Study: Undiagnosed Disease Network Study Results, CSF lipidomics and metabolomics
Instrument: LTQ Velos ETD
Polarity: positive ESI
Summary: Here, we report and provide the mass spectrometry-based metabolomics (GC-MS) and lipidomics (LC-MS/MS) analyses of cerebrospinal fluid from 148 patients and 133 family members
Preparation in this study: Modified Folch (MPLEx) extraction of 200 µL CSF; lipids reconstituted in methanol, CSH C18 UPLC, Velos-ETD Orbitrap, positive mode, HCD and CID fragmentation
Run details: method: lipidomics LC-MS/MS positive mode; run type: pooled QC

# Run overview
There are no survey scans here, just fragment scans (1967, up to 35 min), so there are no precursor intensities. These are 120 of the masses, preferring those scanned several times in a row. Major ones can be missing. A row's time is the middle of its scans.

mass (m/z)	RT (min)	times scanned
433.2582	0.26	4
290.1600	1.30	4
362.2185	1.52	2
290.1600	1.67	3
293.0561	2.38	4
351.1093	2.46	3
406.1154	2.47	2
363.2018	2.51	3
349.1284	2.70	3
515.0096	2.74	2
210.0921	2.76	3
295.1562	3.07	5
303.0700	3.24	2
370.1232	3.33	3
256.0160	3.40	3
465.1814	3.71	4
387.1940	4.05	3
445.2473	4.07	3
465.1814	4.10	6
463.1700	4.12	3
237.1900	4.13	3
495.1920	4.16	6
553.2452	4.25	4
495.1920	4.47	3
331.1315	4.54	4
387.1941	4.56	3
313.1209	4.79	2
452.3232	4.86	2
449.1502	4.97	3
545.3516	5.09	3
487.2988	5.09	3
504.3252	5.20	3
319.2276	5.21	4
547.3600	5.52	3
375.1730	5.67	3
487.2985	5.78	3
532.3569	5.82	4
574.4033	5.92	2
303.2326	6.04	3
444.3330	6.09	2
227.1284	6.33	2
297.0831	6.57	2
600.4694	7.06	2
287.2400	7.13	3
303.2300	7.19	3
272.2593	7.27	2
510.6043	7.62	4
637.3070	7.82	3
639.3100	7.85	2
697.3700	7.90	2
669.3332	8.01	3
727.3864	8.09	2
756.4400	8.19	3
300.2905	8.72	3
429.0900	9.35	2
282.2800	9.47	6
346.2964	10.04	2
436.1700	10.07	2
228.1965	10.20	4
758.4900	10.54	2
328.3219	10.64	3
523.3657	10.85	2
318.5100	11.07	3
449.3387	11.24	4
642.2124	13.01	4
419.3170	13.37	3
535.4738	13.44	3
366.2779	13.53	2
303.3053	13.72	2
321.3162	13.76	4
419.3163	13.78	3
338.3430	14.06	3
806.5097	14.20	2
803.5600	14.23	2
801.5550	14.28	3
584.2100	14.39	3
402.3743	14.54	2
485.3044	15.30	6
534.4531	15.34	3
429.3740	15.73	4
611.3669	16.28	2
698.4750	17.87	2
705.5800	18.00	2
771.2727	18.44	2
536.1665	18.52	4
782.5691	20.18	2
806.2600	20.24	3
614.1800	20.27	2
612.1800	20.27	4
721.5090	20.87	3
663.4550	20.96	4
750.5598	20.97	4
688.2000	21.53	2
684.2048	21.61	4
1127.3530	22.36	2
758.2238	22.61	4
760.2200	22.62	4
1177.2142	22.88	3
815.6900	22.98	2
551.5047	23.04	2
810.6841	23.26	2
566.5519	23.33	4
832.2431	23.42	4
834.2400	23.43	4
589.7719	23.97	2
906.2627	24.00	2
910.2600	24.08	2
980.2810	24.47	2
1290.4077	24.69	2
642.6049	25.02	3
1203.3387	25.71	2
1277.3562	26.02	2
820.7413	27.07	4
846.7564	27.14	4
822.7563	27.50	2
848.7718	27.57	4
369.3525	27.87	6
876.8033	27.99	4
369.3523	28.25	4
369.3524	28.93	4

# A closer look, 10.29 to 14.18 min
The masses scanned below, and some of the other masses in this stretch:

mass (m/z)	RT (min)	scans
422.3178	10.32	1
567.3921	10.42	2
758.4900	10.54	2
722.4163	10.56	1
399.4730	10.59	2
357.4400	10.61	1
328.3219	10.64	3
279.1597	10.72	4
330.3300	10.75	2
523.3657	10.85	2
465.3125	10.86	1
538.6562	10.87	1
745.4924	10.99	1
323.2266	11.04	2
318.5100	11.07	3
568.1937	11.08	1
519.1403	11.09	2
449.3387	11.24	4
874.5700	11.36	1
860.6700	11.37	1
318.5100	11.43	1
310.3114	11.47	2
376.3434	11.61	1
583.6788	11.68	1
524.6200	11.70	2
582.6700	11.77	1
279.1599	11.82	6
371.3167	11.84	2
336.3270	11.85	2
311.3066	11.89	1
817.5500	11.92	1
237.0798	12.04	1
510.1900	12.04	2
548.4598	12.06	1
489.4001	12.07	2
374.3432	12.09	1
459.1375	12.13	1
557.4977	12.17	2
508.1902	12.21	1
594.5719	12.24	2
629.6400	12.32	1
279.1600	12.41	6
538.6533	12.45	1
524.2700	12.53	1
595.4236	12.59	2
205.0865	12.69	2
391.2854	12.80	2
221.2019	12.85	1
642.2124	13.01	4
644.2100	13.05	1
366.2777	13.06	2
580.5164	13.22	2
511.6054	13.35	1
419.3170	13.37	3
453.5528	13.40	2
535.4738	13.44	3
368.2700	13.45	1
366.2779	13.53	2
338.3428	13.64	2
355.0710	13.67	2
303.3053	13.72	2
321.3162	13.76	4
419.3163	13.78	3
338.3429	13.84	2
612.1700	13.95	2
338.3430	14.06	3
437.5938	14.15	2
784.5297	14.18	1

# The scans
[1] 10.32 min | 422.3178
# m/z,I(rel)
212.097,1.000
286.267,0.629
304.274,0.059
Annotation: Tentative composition C27H40N3O+.

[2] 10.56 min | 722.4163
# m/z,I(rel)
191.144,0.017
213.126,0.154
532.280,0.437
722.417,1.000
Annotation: Assigned ions: 532.280 C29H39N3NaO5+, 213.126 C13H18NaO+. [M+Na]+ of C42H57N3O6; best candidate, uncertain: Antioxidant TH-1790, Cc1cc(C(C)(C)C)c(O)c(C)c1Cn1c(=O)n(Cc2c(C)cc(C(C)(C)C)c(O)c2C)c(=O)n(Cc2c(C)cc(C(C)(C)C)c(O)c2C)c1=O. Confidence 0.57. Likely class: Benzene and substituted derivatives.
Candidates for C42H57N3O6 [M+Na]+, with the chance of each:
  0.57 Antioxidant TH-1790, Cc1cc(C(C)(C)C)c(O)c(C)c1Cn1c(=O)n(Cc2c(C)cc(C(C)(C)C)c(O)c2C)c(=O)n(Cc2c(C)cc(C(C)(C)C)c(O)c2C)c1=O
  0.04 CCc1cc(Cn2c(=O)n(Cc3cc(CC)c(O)c(C(C)(C)C)c3)c(=O)n(Cc3cc(CC)c(O)c(C(C)(C)C)c3)c2=O)cc(C(C)(C)C)c1O
  0.04 CC(C)c1cc(Cn2c(=O)n(Cc3cc(C(C)C)c(O)c(C(C)C)c3)c(=O)n(Cc3cc(C(C)C)c(O)c(C(C)C)c3)c2=O)cc(C(C)C)c1O
  0.35 none of these

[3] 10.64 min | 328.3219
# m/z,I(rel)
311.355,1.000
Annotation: Composition C20H42NO2+; not identified further. This scan alone may not settle the call. Some main peaks are unassigned, so the spectrum may be mixed.

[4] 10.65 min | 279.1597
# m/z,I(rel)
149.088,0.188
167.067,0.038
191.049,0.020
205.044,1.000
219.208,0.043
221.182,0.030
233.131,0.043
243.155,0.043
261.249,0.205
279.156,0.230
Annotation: Composition C16H23O4+; not identified further. This scan alone may not settle the call. Some main peaks are unassigned, so the spectrum may be mixed.

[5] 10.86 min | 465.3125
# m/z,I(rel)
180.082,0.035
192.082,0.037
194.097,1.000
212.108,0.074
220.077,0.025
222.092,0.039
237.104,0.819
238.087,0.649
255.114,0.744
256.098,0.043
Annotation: Peaks explained: 255.114 C15H15N2O2+, 237.104 C15H13N2O+, 194.097 C14H12N+. Tentative composition C29H41N2O3+. Confidence 0.79.

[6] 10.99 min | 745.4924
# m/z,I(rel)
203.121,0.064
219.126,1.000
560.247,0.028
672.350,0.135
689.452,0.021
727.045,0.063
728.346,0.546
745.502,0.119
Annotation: Tentative composition C44H65N4O6+. This ion alone may not settle the call. Confidence 0.73.

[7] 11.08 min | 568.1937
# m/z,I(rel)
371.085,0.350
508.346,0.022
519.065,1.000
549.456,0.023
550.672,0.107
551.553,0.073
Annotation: Reads as siloxane background ion. This scan alone may not settle the call. Confidence 0.93.

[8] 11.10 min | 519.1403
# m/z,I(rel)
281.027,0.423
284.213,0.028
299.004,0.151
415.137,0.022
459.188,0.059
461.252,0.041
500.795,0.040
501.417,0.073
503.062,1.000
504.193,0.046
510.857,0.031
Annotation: Reads as siloxane background ion. This scan alone may not settle the call. Confidence 0.93.

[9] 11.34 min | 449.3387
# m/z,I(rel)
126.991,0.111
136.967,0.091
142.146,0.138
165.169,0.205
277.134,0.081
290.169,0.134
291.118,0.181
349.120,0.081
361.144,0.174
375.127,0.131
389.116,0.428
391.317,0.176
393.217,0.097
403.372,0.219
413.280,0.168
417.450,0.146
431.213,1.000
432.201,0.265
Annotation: Tentative composition C26H45N2O4+. This scan alone may not settle the call.

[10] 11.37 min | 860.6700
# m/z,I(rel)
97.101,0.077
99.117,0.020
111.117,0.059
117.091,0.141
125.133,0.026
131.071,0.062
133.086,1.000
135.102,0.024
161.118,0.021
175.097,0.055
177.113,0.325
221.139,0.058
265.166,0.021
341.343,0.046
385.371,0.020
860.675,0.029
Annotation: Assigned product ions: 177.113 C8H17O4+, 133.086 C6H13O3+. Tentatively CCCCCCCCCCCCCCCCCCOCCOCCOCCOCCOCCOCCOCCOCCOCCOCCOCCOCCOCCO or a related isomer (C44H90O14, [M+NH4]+). Confidence 0.54. Likely class: Organooxygen compounds.

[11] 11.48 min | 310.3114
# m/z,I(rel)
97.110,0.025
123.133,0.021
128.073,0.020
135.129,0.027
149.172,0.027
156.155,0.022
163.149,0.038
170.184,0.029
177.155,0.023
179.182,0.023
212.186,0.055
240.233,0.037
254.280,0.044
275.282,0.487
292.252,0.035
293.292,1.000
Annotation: Tentative composition C20H40NO+. Some main peaks are unassigned, so the spectrum may be mixed.

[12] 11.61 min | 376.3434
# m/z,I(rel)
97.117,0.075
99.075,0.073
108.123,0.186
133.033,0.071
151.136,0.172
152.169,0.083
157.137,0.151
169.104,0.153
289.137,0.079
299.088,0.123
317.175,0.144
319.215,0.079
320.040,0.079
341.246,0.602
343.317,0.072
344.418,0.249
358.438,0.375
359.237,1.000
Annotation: Tentative composition C21H46NO4+. This scan alone may not settle the call. Some main peaks are unassigned, so the spectrum may be mixed.

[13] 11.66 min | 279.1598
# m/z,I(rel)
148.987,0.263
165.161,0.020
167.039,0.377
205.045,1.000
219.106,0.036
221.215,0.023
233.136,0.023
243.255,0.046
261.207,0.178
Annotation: Composition C16H23O4+; not identified further. This scan alone may not settle the call. Some main peaks are unassigned, so the spectrum may be mixed.

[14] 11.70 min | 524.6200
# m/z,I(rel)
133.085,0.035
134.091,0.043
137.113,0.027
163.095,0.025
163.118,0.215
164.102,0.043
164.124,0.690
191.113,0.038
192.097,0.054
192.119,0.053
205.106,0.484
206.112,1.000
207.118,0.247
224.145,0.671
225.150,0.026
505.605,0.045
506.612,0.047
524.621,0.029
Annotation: Reads as inorganic or metal-containing ion. This scan alone may not settle the call. Confidence 0.78.

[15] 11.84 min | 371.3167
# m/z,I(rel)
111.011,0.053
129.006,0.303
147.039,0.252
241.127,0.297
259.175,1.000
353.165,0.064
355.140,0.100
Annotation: Composition C22H43O4+; not identified further. This scan alone may not settle the call. Some main peaks are unassigned, so the spectrum may be mixed.

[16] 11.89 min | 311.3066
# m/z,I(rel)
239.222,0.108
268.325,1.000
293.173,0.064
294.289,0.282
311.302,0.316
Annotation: Composition C19H39N2O+; not identified further. This scan alone may not settle the call. Some main peaks are unassigned, so the spectrum may be mixed.

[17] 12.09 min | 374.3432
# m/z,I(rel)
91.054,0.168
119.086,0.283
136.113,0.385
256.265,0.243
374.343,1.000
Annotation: Likely formula C25H43NO ([M+H]+, ion C25H44NO+). Confidence 0.79.

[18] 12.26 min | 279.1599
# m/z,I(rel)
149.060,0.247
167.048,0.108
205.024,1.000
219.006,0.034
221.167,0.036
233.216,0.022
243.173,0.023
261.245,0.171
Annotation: Composition C16H23O4+; not identified further. This scan alone may not settle the call. Some main peaks are unassigned, so the spectrum may be mixed.

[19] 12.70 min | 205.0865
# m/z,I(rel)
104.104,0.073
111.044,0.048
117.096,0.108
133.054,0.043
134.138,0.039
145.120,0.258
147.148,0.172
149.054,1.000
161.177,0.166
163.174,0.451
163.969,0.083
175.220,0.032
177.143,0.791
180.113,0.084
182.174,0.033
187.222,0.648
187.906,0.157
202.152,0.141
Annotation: Tentative composition C12H13O3+. This scan alone may not settle the call. Some main peaks are unassigned, so the spectrum may be mixed.

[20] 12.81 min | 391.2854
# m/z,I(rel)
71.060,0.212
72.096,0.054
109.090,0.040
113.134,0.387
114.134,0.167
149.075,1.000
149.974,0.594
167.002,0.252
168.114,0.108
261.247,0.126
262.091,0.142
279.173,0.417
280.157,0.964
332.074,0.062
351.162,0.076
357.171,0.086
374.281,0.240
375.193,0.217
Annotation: Tentative composition C24H39O4+. This scan alone may not settle the call. Some main peaks are unassigned, so the spectrum may be mixed.

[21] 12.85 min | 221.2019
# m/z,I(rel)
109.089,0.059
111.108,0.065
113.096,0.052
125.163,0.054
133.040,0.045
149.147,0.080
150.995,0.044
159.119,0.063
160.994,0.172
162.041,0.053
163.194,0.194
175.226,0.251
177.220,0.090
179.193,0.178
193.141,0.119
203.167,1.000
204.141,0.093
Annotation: Tentative composition C14H25N2+. Confidence 0.61.

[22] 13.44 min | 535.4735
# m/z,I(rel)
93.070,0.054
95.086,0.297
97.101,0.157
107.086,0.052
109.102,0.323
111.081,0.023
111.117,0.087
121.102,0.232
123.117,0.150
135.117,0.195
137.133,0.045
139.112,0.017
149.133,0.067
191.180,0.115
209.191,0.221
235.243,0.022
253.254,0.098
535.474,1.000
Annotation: Assigned ions: 109.102 C8H13+, 95.086 C7H11+. Composition C34H63O4+; not identified further. Confidence 0.95. Likely class: Glycerolipids.

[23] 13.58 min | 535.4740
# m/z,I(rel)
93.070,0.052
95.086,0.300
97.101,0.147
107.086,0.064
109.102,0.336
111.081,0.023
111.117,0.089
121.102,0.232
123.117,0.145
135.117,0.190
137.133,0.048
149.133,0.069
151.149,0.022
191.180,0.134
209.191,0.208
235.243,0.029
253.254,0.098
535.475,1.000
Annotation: Fragments: 209.191 C14H25O+, 135.117 C10H15+, 121.102 C9H13+, 109.102 C8H13+, 97.101 C7H13+, 95.086 C7H11+. Composition C34H63O4+; not identified further. Confidence 0.95. Likely class: Glycerolipids.

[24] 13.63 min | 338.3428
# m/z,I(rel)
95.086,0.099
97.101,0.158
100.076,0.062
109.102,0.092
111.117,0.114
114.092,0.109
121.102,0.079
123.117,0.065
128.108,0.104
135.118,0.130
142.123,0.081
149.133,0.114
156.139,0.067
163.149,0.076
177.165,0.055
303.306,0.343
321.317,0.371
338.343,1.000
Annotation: Fragment formulas: 321.317 C22H41O+, 303.306 C22H39+. FA 22:1 amide, C22H43NO, [M+H]+ (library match). Belongs to fatty acid amide.

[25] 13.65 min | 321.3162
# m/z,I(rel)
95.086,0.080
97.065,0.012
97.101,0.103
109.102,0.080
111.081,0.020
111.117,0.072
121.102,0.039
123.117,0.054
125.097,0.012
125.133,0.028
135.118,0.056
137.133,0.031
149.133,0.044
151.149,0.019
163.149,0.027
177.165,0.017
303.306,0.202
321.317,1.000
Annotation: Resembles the [M+H-H2O]+ spectrum of Lactobacillic acid (CCCCCCC1CC1CCCCCCCCCC(=O)O, m/z 279.2682); the precursor differs by +C3H6. That gives C22H41O+.

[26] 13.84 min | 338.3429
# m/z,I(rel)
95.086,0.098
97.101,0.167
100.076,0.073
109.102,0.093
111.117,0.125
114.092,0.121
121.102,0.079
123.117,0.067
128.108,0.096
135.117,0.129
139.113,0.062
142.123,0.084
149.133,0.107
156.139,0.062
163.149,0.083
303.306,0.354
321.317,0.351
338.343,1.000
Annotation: Losses: H3N (ammonia) to 321.317. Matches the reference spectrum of FA 22:1 amide: C22H43NO, ion [M+H]+. Belongs to fatty acid amide.

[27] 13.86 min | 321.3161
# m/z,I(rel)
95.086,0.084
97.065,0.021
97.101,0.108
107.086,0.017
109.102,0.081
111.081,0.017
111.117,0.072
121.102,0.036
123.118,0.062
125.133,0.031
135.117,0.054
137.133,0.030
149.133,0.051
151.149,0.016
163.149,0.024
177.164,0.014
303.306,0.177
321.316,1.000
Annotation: Elutes with scan 26, and the two masses fit one molecule, C22H43NO, as [M+H]+ there and [M+H-NH3]+ here. The ion is then C22H41O+.

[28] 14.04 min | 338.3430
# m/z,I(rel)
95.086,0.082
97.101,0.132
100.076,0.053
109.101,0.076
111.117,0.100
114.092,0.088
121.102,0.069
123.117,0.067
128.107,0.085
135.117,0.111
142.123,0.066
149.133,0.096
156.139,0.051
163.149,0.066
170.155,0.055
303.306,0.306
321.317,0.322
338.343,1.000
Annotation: Losses: H3N (ammonia) to 321.317. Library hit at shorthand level: FA 22:1 amide | C22H43NO | [M+H]+. Compound class: fatty acid amide.

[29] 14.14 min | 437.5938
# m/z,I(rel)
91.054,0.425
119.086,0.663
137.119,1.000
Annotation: Fragments with one fitting formula: 119.086 C9H11+, 91.054 C7H7+. No confident formula. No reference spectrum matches.

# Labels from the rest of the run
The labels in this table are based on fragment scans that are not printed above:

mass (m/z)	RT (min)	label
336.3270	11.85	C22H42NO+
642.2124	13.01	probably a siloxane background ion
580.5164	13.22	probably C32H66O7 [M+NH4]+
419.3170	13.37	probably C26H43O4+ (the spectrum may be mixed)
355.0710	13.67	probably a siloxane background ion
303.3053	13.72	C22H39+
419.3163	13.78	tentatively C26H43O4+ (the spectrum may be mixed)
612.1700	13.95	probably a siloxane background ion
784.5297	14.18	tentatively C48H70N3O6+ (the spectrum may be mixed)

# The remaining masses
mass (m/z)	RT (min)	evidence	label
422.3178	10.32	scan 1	tentatively C27H40N3O+
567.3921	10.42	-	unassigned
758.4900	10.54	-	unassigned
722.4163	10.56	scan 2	tentatively Antioxidant TH-1790, C42H57N3O6 [M+Na]+, usually a lab contaminant
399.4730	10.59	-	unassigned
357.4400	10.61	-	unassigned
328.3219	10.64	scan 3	probably C20H42NO2+ (the spectrum may be mixed)
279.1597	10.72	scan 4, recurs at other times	probably C16H23O4+ (the spectrum may be mixed) (perhaps background, or a peak's tail)
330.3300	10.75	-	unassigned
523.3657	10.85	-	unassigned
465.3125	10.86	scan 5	tentatively C29H41N2O3+
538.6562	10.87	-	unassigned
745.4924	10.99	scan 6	tentatively C44H65N4O6+
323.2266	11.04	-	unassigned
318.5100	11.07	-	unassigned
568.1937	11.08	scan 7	probably a siloxane background ion
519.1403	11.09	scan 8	probably a siloxane background ion
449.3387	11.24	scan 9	tentatively C26H45N2O4+
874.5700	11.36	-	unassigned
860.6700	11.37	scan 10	tentatively CCCCCCCCCCCCCCCCCCOCCOCCOCCOCCOCCOCCOCCOCCOCCOCCOCCOCCOCCO or an isomer, C44H90O14 [M+NH4]+, usually a lab contaminant
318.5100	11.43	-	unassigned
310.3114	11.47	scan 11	tentatively C20H40NO+ (the spectrum may be mixed)
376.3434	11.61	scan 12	tentatively C21H46NO4+ (the spectrum may be mixed)
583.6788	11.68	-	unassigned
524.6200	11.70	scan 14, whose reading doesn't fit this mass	unassigned
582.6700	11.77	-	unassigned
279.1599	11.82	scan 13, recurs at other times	probably C16H23O4+ (the spectrum may be mixed) (perhaps background, or a peak's tail)
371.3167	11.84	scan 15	probably C22H43O4+ (the spectrum may be mixed)
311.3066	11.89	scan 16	probably C19H39N2O+ (the spectrum may be mixed)
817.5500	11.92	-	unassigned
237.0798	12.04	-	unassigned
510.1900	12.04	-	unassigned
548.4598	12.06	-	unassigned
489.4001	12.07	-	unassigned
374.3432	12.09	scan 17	probably C25H43NO [M+H]+
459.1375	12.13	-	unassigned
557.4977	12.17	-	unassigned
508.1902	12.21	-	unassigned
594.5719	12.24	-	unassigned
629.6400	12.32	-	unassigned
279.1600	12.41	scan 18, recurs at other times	probably C16H23O4+ (the spectrum may be mixed) (perhaps background, or a peak's tail)
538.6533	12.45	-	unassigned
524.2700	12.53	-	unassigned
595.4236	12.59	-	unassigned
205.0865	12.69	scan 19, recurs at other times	tentatively C12H13O3+ (the spectrum may be mixed) (perhaps background, or a peak's tail)
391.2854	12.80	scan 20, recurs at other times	tentatively C24H39O4+ (the spectrum may be mixed) (perhaps background, or a peak's tail)
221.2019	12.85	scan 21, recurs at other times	tentatively C14H25N2+ (perhaps background, or a peak's tail)
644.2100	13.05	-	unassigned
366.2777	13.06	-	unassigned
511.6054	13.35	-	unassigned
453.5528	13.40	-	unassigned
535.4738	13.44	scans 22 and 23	C34H63O4+
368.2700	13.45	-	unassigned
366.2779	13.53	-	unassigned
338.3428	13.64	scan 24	putatively FA 22:1 amide, C22H43NO [M+H]+, usually a lab contaminant
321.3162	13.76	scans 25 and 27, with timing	probably [M+H-NH3]+ of the molecule that gives 338.3429 (putatively FA 22:1 amide), usually a lab contaminant
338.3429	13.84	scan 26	putatively FA 22:1 amide, C22H43NO [M+H]+, usually a lab contaminant
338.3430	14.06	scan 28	putatively FA 22:1 amide, C22H43NO [M+H]+, usually a lab contaminant
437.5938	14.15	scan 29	unassigned

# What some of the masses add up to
- At 13.84 min, 2 masses probably come from one molecule, putatively FA 22:1 amide (C22H43NO), usually a lab contaminant: 338.3429 [M+H]+ and 321.3162 [M+H-NH3]+.